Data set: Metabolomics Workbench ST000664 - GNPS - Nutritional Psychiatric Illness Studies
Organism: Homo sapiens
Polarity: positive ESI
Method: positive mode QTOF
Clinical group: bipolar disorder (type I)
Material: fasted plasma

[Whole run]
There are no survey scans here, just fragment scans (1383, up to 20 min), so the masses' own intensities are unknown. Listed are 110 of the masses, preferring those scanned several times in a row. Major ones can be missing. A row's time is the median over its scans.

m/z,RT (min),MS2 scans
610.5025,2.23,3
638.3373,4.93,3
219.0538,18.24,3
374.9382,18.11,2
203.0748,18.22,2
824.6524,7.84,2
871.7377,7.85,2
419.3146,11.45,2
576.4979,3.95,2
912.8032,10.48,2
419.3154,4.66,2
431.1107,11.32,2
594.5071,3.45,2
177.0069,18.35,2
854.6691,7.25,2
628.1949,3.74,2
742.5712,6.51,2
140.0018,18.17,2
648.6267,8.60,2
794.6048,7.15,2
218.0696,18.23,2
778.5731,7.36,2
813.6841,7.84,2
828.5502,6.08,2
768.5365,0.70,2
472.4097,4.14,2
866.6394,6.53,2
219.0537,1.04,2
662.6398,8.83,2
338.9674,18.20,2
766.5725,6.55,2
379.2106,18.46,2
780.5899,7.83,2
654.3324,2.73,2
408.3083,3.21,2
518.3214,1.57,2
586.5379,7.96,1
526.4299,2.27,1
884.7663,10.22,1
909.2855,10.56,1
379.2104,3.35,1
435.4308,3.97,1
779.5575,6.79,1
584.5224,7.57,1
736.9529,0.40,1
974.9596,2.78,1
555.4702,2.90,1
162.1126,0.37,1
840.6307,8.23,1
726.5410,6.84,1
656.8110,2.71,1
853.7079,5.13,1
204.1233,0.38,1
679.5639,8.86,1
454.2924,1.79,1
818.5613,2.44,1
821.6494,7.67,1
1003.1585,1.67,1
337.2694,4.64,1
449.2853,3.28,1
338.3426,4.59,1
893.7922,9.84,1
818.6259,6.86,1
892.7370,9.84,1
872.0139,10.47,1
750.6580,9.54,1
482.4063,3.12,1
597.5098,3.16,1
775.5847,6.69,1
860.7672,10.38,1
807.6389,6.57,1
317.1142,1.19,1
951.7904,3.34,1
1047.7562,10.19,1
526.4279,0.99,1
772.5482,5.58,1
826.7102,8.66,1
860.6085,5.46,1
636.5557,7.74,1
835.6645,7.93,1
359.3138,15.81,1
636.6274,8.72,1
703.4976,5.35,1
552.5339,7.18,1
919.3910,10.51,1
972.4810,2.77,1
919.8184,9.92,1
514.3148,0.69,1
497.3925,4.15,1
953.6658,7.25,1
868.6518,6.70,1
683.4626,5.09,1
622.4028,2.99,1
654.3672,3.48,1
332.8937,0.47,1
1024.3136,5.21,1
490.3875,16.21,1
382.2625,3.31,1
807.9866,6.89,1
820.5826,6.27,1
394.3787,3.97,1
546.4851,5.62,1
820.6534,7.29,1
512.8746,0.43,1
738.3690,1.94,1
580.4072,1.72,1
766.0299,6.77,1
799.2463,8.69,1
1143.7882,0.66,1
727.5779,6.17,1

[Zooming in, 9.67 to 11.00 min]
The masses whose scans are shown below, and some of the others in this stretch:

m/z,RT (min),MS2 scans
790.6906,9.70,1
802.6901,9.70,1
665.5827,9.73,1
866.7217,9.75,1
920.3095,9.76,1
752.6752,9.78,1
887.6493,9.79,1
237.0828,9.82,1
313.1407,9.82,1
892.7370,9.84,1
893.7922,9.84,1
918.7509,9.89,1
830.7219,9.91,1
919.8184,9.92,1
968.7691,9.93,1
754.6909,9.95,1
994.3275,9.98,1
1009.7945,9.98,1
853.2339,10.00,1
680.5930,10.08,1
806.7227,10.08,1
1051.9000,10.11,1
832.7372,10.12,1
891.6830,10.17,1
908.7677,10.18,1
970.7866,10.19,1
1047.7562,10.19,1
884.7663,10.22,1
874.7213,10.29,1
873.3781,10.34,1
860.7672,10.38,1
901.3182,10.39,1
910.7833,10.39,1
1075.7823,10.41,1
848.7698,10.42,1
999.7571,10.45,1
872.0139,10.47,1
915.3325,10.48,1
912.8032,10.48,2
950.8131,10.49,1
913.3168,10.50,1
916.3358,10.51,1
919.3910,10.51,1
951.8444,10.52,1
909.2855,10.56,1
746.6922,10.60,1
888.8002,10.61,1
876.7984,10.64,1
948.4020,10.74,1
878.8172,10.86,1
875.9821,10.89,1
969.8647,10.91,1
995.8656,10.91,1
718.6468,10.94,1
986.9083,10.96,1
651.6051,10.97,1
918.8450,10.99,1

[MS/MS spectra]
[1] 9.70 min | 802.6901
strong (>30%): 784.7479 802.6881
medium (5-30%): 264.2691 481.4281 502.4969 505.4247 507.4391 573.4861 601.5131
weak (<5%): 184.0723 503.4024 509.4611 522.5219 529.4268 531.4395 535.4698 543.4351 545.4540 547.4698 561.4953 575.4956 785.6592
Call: Best ion formula, uncertain: C50H92NO6+.

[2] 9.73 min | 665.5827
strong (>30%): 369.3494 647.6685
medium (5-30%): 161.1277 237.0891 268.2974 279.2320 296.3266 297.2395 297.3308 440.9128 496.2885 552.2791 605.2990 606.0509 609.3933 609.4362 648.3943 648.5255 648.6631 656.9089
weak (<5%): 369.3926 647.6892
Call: Probably CE 18:2;O, C45H76O3, as [M+H]+.

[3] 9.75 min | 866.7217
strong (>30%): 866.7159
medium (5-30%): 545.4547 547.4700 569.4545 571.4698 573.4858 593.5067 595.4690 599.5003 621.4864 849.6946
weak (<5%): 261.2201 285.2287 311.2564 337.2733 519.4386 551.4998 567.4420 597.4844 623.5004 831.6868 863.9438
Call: [M+NH4]+ of TG 52:7, C55H92O6 (rule-based lipid annotation).
Peaks:
- 866.7159 C55H96NO6+ precursor
- 849.6946 C55H93O6+
- 831.6868 C55H91O5+
- 623.5004 C41H67O4+
- 621.4864 C41H65O4+
- 599.5003 C39H67O4+
- 597.4844 C39H65O4+
- 595.4690 C39H63O4+
- 573.4858 C37H65O4+
- 571.4698 C37H63O4+
- 569.4545 C37H61O4+
- 567.4420 C37H59O4+
- 551.4998 C35H67O4+
- 547.4700 C35H63O4+
- 545.4547 C35H61O4+
- 519.4386 C33H59O4+
- 337.2733 C21H37O3+
- 311.2564 C19H35O3+
- 261.2201 C18H29O+

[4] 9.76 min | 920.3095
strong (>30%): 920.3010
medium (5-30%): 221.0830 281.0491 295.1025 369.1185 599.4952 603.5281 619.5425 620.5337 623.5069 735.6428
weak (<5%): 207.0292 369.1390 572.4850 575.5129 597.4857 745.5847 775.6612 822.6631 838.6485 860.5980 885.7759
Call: Likely siloxane background ion. This scan alone may not settle the call.

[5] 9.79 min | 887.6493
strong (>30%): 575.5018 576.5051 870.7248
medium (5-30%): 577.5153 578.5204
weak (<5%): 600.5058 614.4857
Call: Comes out with scan 3, and together they fit one molecule, C55H92O6, as [M+NH4]+ there and [M+K]+ here. The ion is then C55H92KO6+.
Peaks:
- 577.5153 C37H69O4+
- 576.5051 C39H69K+•
- 575.5018 C37H67O4+

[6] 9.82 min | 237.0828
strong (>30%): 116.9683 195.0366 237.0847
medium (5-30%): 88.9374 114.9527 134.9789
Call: Likely inorganic or metal-containing ion.

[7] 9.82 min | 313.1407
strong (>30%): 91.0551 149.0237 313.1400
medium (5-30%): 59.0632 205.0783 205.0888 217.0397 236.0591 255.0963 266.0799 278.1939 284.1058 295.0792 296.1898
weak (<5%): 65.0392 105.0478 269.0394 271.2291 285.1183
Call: [M+H]+ of C19H20O4; probably Benzyl butyl phthalate, CCCCOC(=O)c1ccccc1C(=O)OCc1ccccc1 or a near isomer. This scan alone may not settle the call.
Peaks:
- 313.1400 C19H21O4+ precursor
- 149.0237 C8H5O3+
- 91.0551 C7H7+

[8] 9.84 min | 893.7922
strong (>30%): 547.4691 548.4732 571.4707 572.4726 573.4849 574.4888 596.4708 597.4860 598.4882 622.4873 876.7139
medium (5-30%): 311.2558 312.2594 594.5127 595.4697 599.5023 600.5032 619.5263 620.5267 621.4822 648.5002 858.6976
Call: Best ion formula, uncertain: C59H105O5+.

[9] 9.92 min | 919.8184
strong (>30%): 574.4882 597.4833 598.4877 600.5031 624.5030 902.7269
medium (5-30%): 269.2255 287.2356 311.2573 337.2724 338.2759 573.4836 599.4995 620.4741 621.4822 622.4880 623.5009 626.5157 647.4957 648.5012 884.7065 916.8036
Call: Best ion formula, uncertain: C57H108NO7+. What was isolated is the M+1 isotope of that ion.

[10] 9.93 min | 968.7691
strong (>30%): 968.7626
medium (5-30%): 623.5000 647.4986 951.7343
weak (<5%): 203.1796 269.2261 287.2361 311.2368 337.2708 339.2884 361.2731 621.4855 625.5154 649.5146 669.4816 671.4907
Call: Composition C63H102NO6+; not identified further.

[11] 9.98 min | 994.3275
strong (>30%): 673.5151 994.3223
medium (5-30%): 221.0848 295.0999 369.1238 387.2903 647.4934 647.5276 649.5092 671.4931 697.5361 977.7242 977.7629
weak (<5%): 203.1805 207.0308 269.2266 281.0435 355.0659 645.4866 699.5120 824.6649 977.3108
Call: Likely siloxane background ion. This scan alone may not settle the call.

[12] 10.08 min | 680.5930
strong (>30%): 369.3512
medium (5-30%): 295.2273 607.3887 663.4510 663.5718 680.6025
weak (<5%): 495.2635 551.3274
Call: C45H78NO3+; most likely C45H74O3 as [M+NH4]+. No structure assigned. Class: Steroids and steroid derivatives.
Peaks:
- 680.6025 C45H78NO3+ precursor
- 663.5718 C45H75O3+
- 369.3512 C27H45+
- 295.2273 C18H31O3+

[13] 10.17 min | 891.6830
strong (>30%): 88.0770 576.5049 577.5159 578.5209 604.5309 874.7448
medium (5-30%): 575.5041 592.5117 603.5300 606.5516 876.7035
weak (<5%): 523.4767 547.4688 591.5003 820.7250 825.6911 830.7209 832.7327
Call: Best ion formula, uncertain: C55H96KO6+.
Peaks:
- 604.5309 C41H73K+•
- 603.5300 C41H72K+
- 578.5209 C39H71K+•
- 577.5159 C37H69O4+
- 576.5049 C39H69K+•
- 575.5041 C37H67O4+
- 547.4688 C35H63O4+

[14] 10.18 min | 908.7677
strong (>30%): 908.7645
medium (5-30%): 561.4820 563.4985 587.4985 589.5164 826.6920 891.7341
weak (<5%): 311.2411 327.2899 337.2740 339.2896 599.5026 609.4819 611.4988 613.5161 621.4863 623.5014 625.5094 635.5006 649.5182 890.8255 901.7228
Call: Composition C58H102NO6+; not identified further.

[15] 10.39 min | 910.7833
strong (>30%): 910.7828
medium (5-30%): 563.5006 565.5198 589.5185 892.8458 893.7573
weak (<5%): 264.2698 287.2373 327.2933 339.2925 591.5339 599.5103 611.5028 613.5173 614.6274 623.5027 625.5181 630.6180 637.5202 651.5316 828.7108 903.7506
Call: Composition C58H104NO6+; not identified further. Class: Glycerolipids.
Peaks:
- 910.7828 C58H104NO6+ precursor
- 893.7573 C58H101O6+
- 828.7108 C52H94NO6+
- 651.5316 C43H71O4+
- 637.5202 C42H69O4+
- 630.6180 C42H80NO2+
- 625.5181 C41H69O4+
- 623.5027 C41H67O4+
- 614.6274 C42H80NO+
- 613.5173 C40H69O4+
- 611.5028 C40H67O4+
- 591.5339 C38H71O4+
- 589.5185 C38H69O4+
- 565.5198 C36H69O4+
- 563.5006 C36H67O4+
- 287.2373 C20H31O+
- 264.2698 C18H34N+

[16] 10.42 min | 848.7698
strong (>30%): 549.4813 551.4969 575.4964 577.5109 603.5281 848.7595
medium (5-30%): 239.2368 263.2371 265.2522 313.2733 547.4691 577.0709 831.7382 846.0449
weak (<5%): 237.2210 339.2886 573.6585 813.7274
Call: Best ion formula, uncertain: C53H102NO6+. This ion alone may not settle the call.

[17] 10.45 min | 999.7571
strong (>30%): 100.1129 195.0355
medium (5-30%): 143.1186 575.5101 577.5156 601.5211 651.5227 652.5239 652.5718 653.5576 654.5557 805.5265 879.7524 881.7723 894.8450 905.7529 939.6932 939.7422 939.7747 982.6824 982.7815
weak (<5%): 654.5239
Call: Losses from the precursor: C2H4O2 to 939.7422. Fragments with one fitting formula: 143.1186 C7H15N2O+, 100.1129 C6H14N+. No confident formula. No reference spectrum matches.

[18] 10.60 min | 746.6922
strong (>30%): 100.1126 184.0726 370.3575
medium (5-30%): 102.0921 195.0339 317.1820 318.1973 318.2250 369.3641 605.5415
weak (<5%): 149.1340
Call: Fragments with one fitting formula: 102.0921 C5H12NO+, 100.1126 C6H14N+. No confident formula. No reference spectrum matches.

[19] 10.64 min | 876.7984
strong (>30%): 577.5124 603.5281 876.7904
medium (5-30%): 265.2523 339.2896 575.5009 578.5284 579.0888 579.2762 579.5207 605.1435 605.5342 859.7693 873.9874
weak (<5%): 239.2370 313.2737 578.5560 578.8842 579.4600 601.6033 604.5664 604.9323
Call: Composition C55H106NO6+; not identified further. This scan alone may not settle the call.

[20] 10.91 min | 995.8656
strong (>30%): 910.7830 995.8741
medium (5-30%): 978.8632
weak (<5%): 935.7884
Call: Best ion formula, uncertain: C63H115N2O6+. This ion alone may not settle the call.
Peaks:
- 995.8741 C63H115N2O6+ precursor
- 910.7830 C58H104NO6+

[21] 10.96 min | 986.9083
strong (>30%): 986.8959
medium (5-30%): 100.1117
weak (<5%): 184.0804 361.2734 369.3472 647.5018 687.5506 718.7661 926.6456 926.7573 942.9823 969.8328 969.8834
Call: Best ion formula, uncertain: C63H120NO6+.

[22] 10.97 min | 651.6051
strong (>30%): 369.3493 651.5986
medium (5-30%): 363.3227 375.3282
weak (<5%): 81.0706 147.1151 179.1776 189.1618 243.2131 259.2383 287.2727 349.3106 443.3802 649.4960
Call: Fragments with one fitting formula: 81.0706 C6H9+. Candidate ion formulas, none certain: C40H79N2O4+, score 0.15. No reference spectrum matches.

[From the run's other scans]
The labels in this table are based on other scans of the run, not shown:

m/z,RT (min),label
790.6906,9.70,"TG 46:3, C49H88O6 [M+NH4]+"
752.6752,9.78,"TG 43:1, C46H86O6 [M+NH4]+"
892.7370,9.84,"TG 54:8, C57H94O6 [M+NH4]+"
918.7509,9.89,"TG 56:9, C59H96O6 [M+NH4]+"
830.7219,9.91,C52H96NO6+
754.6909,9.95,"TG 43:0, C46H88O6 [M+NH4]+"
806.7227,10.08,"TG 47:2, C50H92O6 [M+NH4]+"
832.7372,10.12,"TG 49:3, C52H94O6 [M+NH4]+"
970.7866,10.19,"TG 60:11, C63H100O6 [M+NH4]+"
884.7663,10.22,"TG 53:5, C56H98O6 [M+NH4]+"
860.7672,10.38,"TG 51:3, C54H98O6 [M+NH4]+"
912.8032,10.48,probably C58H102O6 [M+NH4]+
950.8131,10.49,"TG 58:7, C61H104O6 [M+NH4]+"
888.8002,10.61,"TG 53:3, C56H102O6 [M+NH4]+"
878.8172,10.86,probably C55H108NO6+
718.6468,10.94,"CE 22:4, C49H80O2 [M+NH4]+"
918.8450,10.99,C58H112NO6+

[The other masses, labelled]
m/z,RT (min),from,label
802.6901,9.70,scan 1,tentatively C50H92NO6+
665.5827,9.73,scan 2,"likely CE 18:2;O, C45H76O3 [M+H]+"
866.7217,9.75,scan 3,"TG 52:7, C55H92O6 [M+NH4]+"
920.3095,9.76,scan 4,probably a siloxane background ion
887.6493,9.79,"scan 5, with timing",probably [M+K]+ of the molecule that gives 866.7217 (TG 52:7)
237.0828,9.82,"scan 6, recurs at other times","probably an inorganic or metal-containing ion (perhaps background, or a peak's tail)"
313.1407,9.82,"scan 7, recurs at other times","likely Benzyl butyl phthalate or an isomer, C19H20O4 [M+H]+, usually a lab contaminant (perhaps background, or a peak's tail)"
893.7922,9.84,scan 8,tentatively C59H105O5+
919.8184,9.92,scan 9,perhaps an isotope peak of C57H108NO7+
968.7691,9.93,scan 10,probably C63H102NO6+
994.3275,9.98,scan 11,probably a siloxane background ion
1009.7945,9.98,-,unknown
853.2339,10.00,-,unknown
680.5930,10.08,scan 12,probably C45H74O3 [M+NH4]+
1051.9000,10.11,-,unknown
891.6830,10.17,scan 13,tentatively C55H96KO6+
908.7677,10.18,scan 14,probably C58H102NO6+
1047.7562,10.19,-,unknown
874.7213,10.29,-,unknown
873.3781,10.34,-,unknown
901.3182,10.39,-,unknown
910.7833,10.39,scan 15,C58H104NO6+
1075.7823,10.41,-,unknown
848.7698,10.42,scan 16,tentatively C53H102NO6+
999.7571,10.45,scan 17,unknown
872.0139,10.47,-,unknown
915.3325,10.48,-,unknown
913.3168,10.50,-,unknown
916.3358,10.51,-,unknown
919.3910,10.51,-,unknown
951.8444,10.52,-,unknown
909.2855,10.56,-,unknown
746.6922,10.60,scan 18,unknown
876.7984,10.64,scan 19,probably C55H106NO6+
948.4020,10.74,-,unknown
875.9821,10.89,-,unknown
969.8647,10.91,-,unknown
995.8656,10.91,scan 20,tentatively C63H115N2O6+
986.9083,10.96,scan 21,tentatively C63H120NO6+
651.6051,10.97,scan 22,unknown

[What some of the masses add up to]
- At 9.75 min, 2 masses probably come from one molecule, TG 52:7 (C55H92O6): 866.7217 [M+NH4]+ and 887.6493 [M+K]+.